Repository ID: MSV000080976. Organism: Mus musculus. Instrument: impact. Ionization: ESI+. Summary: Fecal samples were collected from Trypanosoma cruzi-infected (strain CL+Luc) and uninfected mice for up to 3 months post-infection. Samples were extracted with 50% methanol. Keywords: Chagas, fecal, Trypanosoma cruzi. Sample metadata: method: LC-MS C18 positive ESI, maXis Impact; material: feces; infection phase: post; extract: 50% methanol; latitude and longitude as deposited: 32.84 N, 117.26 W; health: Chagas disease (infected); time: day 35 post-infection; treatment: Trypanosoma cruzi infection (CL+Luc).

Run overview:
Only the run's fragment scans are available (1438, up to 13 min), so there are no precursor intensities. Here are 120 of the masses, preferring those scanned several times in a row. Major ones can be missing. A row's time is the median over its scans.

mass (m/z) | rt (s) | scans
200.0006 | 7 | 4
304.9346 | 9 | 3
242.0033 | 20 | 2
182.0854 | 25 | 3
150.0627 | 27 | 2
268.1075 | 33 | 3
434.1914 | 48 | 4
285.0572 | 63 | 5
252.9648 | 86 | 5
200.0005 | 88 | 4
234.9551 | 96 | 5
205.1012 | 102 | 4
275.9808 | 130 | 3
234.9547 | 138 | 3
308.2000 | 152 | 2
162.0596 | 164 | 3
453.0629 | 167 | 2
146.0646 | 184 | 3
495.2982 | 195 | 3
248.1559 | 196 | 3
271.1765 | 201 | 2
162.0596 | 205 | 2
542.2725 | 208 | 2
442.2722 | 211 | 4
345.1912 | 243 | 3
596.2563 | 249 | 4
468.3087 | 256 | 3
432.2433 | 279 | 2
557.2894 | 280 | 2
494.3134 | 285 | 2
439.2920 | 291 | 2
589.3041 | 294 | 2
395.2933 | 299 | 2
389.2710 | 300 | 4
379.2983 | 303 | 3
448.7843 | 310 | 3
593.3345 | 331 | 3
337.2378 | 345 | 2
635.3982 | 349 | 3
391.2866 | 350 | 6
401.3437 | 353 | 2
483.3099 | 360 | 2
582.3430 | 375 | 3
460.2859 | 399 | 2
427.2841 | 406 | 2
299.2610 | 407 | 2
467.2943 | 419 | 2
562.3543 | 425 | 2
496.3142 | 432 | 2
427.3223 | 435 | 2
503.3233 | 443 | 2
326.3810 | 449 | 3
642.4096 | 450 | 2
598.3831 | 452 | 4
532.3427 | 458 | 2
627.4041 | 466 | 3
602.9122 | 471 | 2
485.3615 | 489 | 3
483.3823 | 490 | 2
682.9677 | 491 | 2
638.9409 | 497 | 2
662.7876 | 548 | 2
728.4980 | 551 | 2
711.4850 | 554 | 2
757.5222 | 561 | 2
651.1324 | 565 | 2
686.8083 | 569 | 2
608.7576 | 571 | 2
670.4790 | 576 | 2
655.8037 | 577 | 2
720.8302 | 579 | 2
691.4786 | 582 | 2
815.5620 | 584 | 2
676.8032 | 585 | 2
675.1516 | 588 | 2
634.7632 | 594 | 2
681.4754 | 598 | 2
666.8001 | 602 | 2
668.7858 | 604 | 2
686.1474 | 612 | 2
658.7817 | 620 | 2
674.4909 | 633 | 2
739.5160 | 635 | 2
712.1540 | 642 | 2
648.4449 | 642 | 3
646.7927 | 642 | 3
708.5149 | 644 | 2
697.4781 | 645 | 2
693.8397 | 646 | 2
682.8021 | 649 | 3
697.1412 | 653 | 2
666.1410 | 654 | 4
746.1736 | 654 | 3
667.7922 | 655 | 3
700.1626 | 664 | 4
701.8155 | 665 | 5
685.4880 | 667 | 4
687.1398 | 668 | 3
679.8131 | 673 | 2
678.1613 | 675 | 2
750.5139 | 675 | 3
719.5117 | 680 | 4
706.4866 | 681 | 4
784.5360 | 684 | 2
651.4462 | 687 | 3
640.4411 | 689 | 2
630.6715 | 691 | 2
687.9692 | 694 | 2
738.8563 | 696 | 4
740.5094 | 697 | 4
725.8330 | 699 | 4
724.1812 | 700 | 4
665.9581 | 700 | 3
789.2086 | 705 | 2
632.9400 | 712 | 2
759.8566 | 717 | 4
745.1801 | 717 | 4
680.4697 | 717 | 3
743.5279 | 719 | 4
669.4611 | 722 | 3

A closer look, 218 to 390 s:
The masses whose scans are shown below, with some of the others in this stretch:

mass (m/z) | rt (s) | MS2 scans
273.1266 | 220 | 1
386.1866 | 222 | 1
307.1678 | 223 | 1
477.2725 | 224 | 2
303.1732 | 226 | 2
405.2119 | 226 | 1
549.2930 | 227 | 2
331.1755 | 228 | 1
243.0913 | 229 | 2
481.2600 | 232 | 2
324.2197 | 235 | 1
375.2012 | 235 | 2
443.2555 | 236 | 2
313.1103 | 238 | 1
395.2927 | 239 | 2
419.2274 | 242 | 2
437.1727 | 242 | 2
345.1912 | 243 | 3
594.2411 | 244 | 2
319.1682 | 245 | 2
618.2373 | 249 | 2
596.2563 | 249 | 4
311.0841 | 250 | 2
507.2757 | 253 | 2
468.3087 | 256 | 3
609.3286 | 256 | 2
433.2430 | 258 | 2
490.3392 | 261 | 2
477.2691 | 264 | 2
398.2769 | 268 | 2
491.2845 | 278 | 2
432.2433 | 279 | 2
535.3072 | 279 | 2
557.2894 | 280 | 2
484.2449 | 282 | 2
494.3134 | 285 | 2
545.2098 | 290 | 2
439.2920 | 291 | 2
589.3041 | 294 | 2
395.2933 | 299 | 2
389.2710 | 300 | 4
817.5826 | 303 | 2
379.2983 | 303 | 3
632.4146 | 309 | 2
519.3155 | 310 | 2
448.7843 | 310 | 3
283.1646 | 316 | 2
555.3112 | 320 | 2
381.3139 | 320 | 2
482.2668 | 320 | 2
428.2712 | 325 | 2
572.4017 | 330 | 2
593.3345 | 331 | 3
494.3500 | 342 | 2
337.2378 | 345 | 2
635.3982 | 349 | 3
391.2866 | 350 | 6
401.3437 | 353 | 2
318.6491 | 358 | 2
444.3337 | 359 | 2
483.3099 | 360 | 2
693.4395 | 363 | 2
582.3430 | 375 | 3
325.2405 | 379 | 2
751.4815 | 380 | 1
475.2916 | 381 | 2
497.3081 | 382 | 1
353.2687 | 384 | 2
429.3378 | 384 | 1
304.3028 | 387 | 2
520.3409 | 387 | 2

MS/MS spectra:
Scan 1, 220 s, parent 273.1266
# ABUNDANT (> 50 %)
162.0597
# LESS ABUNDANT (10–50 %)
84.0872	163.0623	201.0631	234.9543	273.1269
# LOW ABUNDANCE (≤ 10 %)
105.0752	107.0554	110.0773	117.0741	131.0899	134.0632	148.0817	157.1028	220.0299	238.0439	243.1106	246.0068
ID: By mass alone: 157.1028 C12H13+.

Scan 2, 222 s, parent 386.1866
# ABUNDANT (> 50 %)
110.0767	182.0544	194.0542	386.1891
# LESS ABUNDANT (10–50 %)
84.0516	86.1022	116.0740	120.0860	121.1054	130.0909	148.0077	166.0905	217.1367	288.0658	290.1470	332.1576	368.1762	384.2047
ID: Neutral losses: H2O to 368.1762, 3 H2O to 332.1576.

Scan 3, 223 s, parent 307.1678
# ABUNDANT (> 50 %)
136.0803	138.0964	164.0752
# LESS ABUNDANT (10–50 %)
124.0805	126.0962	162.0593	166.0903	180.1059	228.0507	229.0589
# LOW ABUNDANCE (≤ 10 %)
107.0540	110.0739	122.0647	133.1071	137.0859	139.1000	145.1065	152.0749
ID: Ion formula C16H23N2O4+; adduct and structure open. A better scan would help confirm this. Much of the strong signal is not assigned to this ion.

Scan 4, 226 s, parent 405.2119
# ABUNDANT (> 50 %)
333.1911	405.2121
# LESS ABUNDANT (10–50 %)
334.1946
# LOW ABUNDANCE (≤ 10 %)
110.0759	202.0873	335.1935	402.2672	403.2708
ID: Likely formula C17H34O9 ([M+Na]+, ion C17H34NaO9+).
Candidates for C17H34O9 [M+Na]+, with the chance of each:
- CCOCCOCCOCCOCCOCCOCCOCCC(=O)O: 0.24
- something else: 0.76

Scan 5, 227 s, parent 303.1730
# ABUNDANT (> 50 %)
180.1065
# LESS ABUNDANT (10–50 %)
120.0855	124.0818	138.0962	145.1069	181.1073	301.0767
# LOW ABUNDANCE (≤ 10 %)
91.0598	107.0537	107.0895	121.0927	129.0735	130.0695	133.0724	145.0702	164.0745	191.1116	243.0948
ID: Best ion formula, uncertain: C17H23N2O3+. A better scan would help confirm this. Much of the strong signal is not assigned to this ion.

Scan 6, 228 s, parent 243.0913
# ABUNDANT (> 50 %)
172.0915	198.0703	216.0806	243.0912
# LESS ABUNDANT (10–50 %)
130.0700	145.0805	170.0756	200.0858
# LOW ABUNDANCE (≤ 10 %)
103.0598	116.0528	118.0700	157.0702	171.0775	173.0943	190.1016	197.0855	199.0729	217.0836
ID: Best ion formula, uncertain: C12H11N4O2+. A better scan would help confirm this. Much of the strong signal is not assigned to this ion.

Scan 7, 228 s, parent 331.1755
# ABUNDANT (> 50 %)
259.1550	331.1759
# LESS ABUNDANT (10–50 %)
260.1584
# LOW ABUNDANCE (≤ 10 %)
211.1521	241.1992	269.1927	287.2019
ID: Candidate ion formulas, none certain: C20H27O2S+ 0.32.

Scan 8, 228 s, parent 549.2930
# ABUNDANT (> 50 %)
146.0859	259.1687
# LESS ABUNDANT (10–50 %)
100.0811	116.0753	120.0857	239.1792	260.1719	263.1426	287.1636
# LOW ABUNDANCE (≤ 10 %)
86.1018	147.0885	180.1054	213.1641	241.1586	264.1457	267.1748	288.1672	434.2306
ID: Best ion formula, uncertain: C27H41N4O8+.
Peaks:
- 434.2306 C22H32N3O6+
- 267.1748 C19H23O+

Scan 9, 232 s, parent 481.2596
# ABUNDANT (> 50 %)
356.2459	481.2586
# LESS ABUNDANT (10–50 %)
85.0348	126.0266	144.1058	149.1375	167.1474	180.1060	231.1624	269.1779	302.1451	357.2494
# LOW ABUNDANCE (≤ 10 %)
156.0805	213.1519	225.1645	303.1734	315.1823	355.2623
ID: Likely formula C21H40N2O8S ([M+H]+, ion C21H41N2O8S+). Class: Fatty Acyls. A better scan would help confirm this.
Peaks:
- 481.2586 precursor
- 356.2459 C19H34NO5+
- 355.2623 C19H35N2O4+
- 303.1734 C14H27N2O3S+
- 302.1451 C14H24NO4S+
- 269.1779 C15H25O4+
- 225.1645 C17H21+
- 180.1060 C7H18NO2S+
- 156.0805 C11H10N+
Candidates for C21H40N2O8S [M+H]+, with the chance of each:
- C[N+](C)(C)CC(CC(=O)[O-])OC(=O)CCCCCCCCCCC(=O)NCCS(=O)(=O)O (in silico): 0.18
- something else: 0.82

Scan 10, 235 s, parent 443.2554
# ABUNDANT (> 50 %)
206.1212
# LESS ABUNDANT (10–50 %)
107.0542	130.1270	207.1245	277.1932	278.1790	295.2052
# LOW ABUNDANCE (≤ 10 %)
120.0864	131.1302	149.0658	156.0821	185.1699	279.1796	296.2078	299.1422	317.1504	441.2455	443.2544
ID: Best ion formula, uncertain: C25H35N2O5+. A better scan would help confirm this. Much of the strong signal is not assigned to this ion.

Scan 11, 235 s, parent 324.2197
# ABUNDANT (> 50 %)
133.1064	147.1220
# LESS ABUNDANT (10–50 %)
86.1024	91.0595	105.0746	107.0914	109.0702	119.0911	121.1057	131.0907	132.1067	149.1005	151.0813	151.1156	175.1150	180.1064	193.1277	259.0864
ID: Best ion formula, uncertain: C18H30NO4+. Much of the strong signal is not assigned to this ion.

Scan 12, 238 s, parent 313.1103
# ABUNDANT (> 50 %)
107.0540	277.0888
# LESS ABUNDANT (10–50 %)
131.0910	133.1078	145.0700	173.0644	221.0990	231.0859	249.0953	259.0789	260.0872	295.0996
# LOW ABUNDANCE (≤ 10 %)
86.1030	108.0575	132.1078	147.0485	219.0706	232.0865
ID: Likely formula C18H16O5 ([M+H]+, ion C18H17O5+). Much of the strong signal is not assigned to this ion.

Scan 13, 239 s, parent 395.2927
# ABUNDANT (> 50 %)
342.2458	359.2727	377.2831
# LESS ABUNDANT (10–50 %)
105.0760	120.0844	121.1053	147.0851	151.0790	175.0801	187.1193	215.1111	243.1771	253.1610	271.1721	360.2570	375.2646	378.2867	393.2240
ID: Best ion formula, uncertain: C22H39N2O4+. A better scan would help confirm this. Much of the strong signal is not assigned to this ion.

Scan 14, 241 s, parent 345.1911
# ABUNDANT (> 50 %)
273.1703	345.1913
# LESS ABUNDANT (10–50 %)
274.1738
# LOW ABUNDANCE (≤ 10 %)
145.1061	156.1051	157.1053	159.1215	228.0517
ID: Likely formula C15H30O7 ([M+Na]+, ion C15H30NaO7+). A better scan would help confirm this.
Candidates for C15H30O7 [M+Na]+, with the chance of each:
- CCCCOCCOCCOCCOCCOCCC(=O)O: 0.39
- something else: 0.61

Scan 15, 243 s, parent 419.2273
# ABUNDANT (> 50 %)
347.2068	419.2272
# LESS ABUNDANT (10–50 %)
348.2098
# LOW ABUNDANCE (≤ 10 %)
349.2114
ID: Likely formula C18H36O9 ([M+Na]+, ion C18H36NaO9+).
Candidates for C18H36O9 [M+Na]+, with the chance of each:
- CCCOCCOCCOCCOCCOCCOCCOCCC(=O)O: 0.06
- O=C(O)CCOCCCOCCCOCCCOCCCOCC(O)CO (in silico): 0.04
- CC(C)OCCOCCOCCOCCOCCOCCOCCC(=O)O: 0.04
- COCCOCCOCCOCCOCCCOCCCOCCC(=O)O (in silico): 0.03
- something else: 0.83

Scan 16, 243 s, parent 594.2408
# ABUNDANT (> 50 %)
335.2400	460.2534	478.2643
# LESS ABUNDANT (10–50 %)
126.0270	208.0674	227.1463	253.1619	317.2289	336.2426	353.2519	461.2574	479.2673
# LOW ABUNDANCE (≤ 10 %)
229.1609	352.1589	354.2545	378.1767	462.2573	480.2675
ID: Likely formula C26H43NO10S2 ([M+H]+, ion C26H44NO10S2+).
Peaks:
- 352.1589 C18H26NO4S+
- 229.1609 C16H21O+
Candidates for C26H43NO10S2 [M+H]+, with the chance of each:
- CC(CCC(=O)NCCS(=O)(=O)O)C1CCC2C3C(=O)CC4CC(OS(=O)(=O)O)CCC4(C)C3CC(O)C12C (in silico): 0.04
- CC(CCC(=O)NCCS(=O)(=O)O)C1CCC2C3C(OS(=O)(=O)O)CC4CC(=O)CCC4(C)C3CC(O)C12C (in silico): 0.03
- CC(CCC(=O)NCCS(=O)(=O)O)C1CCC2C3C(O)CC4CC(=O)CCC4(C)C3CC(OS(=O)(=O)O)C12C (in silico): 0.03
- something else: 0.90

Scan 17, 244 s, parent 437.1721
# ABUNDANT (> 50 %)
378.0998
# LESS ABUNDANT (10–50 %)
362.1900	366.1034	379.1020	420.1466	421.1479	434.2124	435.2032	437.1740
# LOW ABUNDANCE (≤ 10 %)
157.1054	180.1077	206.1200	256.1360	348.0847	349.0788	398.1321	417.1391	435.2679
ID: Candidate ion formulas, none certain: C21H29N2O6S+ 0.10. Neutral losses: NH3 to 420.1466, C3H9N to 378.0998.

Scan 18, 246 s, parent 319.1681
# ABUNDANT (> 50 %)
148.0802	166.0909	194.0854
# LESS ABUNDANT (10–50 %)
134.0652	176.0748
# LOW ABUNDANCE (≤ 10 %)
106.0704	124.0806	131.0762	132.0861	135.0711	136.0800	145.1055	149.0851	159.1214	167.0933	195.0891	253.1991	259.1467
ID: Best ion formula, uncertain: C17H23N2O4+. A better scan would help confirm this. Much of the strong signal is not assigned to this ion.

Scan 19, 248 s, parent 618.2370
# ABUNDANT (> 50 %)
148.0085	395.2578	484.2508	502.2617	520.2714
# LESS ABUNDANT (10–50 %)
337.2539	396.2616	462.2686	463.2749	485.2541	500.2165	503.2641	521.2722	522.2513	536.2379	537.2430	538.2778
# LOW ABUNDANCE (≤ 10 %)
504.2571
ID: Tentatively 3-Sulfocholyltaurine, CC(CCC(=O)NCCS(=O)(=O)O)C1CCC2C3C(O)CC4CC(OS(=O)(=O)O)CCC4(C)C3CC(O)C12C or a related isomer (C26H45NO10S2, [M+Na]+).
Peaks:
- 520.2714 C26H43NNaO6S+ (H2O4S lost)
- 148.0085 C4H6NO3S+
Candidates for C26H45NO10S2 [M+Na]+, with the chance of each:
- 3-Sulfocholyltaurine, CC(CCC(=O)NCCS(=O)(=O)O)C1CCC2C3C(O)CC4CC(OS(=O)(=O)O)CCC4(C)C3CC(O)C12C: 0.13
- CC(CCC(=O)NCCS(=O)(=O)O)C1CCC2C3C(OS(=O)(=O)O)CC4CC(O)CCC4(C)C3CC(O)C12C: 0.09
- CC(CCC(=O)NCCS(=O)(=O)O)C1CCC2C3C(OS(=O)(=O)O)C(O)C4CC(O)CCC4(C)C3CCC12C: 0.07
- something else: 0.71

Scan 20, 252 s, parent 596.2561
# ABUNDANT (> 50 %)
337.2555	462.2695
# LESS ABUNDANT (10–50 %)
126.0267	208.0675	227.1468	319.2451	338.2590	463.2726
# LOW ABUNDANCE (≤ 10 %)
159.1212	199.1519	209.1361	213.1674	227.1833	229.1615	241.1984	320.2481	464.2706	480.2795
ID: Comes out with scan 19, and together they fit one molecule, C26H45NO10S2, as [M+Na]+ there and [M+H]+ here. Tentatively 3-Sulfocholyltaurine, CC(CCC(=O)NCCS(=O)(=O)O)C1CCC2C3C(O)CC4CC(OS(=O)(=O)O)CCC4(C)C3CC(O)C12C or a related isomer (C26H45NO10S2, [M+H]+).
Peaks:
- 480.2795 C22H42NO10+
- 227.1833 C14H27S+
- 227.1468 C13H23OS+
- 213.1674 C13H25S+
- 209.1361 C13H21S+
- 199.1519 C12H23S+
- 159.1212 C9H19S+
Candidates for C26H45NO10S2 [M+H]+, with the chance of each:
- 3-Sulfocholyltaurine, CC(CCC(=O)NCCS(=O)(=O)O)C1CCC2C3C(O)CC4CC(OS(=O)(=O)O)CCC4(C)C3CC(O)C12C: 0.40
- CC(CCC(=O)NCCS(=O)(=O)O)C1CCC2C3C(OS(=O)(=O)O)CC4CC(O)CCC4(C)C3CC(O)C12C: 0.13
- CC(CCC(=O)NCCS(=O)(=O)O)C1CCC2C3C(OS(=O)(=O)O)C(O)C4CC(O)CCC4(C)C3CCC12C: 0.06
- something else: 0.41

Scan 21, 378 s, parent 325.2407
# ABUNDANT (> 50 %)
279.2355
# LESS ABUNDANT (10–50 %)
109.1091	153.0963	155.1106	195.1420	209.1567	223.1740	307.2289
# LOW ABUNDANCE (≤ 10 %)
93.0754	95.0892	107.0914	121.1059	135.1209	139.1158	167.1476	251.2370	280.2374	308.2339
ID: Best ion formula, uncertain: C19H33O4+.
Peaks:
- 307.2289 C19H31O3+ (H2O lost)
- 279.2355 C18H31O2+ (CH2O2 lost)
- 251.2370 C17H31O+ (C2H2O3 lost)
- 209.1567 C13H21O2+

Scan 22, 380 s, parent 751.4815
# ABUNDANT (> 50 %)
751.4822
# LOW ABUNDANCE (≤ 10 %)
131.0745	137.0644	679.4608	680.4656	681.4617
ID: Best ion formula, uncertain: C36H72NaO14+. This ion alone may not settle the call.

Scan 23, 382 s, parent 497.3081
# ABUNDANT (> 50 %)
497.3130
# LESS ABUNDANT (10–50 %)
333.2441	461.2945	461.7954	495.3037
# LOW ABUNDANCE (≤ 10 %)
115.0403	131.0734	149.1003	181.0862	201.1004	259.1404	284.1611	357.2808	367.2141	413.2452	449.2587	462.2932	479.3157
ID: Not annotated.

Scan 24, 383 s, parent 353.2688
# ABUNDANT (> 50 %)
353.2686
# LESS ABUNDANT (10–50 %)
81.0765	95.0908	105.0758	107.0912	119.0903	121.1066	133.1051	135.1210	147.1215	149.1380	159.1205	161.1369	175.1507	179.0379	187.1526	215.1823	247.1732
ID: Best ion formula, uncertain: C21H37O4+. Much of the strong signal is not assigned to this ion.

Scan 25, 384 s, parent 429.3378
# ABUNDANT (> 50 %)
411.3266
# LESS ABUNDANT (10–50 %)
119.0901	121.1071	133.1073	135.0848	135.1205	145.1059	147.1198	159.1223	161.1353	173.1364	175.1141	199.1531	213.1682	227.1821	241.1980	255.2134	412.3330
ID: Ion formula C28H45O3+; adduct and structure open. A better scan would help confirm this. Much of the strong signal is not assigned to this ion.

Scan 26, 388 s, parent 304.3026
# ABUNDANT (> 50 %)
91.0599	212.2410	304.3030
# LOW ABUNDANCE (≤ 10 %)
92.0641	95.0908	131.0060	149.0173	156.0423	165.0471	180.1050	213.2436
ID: Best ion formula, uncertain: C21H38N+. A better scan would help confirm this. Much of the strong signal is not assigned to this ion.

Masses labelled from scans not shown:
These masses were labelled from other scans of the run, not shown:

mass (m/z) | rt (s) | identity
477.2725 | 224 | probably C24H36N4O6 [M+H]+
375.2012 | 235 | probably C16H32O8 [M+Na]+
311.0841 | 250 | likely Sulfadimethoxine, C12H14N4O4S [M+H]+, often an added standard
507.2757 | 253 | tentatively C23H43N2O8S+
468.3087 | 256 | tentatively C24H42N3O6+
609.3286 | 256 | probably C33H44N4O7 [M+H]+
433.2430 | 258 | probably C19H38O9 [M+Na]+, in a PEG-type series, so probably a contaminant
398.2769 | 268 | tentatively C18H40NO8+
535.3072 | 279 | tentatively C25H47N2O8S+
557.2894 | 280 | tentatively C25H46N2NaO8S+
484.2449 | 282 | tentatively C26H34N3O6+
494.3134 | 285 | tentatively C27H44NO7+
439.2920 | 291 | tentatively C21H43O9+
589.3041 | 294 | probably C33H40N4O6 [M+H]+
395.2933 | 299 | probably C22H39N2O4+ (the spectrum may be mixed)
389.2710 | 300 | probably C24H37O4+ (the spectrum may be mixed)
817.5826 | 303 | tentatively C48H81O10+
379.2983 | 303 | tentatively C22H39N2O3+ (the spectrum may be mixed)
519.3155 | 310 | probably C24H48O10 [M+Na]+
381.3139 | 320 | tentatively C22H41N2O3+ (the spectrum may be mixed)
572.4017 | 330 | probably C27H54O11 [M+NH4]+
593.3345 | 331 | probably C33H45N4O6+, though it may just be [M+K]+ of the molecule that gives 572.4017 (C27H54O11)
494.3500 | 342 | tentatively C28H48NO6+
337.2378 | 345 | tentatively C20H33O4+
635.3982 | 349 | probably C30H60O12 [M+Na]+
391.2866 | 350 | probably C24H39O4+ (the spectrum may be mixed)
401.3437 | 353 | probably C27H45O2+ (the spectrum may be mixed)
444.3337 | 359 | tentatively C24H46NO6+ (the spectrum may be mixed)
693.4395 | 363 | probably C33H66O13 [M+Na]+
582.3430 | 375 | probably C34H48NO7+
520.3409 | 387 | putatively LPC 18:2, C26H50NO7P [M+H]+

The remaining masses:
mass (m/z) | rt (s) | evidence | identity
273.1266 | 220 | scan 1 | unassigned
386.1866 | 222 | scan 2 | unassigned
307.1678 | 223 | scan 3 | probably C16H23N2O4+ (the spectrum may be mixed)
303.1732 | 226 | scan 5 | tentatively C17H23N2O3+ (the spectrum may be mixed)
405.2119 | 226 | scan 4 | probably C17H34O9 [M+Na]+
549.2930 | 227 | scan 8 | tentatively C27H41N4O8+
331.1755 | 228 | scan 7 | unassigned
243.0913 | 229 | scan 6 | tentatively C12H11N4O2+ (the spectrum may be mixed)
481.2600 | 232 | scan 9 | probably C21H40N2O8S [M+H]+
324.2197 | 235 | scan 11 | tentatively C18H30NO4+ (the spectrum may be mixed)
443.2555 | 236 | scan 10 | tentatively C25H35N2O5+ (the spectrum may be mixed)
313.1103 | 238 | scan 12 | probably C18H16O5 [M+H]+ (the spectrum may be mixed)
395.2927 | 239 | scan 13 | tentatively C22H39N2O4+ (the spectrum may be mixed)
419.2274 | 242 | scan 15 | probably C18H36O9 [M+Na]+
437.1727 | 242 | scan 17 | unassigned
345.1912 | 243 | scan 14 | probably C15H30O7 [M+Na]+, in a PEG-type series, so probably a contaminant
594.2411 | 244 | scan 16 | probably C26H43NO10S2 [M+H]+
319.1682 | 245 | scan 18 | tentatively C17H23N2O4+ (the spectrum may be mixed)
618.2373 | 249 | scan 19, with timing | probably [M+Na]+ of the molecule that gives 596.2563 (tentatively 3-Sulfocholyltaurine or an isomer)
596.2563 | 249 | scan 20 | tentatively 3-Sulfocholyltaurine or an isomer, C26H45NO10S2 [M+H]+
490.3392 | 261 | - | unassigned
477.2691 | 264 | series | probably a PEG-type polymer or detergent, one of a series 44.026 Da apart in neutral mass
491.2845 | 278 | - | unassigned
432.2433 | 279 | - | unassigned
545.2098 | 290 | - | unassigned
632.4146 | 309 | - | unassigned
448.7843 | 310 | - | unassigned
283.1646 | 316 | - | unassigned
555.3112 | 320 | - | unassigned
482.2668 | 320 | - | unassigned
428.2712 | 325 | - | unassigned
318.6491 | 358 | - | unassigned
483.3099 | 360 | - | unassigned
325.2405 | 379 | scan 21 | tentatively C19H33O4+
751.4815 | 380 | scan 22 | tentatively C36H72NaO14+
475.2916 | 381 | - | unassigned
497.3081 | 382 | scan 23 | unassigned
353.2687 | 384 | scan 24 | tentatively C21H37O4+ (the spectrum may be mixed)
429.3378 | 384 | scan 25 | probably C28H45O3+ (the spectrum may be mixed)
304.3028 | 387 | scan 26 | tentatively C21H38N+ (the spectrum may be mixed)

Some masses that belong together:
- At 249 s, 2 masses probably come from one molecule, tentatively 3-Sulfocholyltaurine or an isomer (C26H45NO10S2): 596.2563 [M+H]+ and 618.2373 [M+Na]+.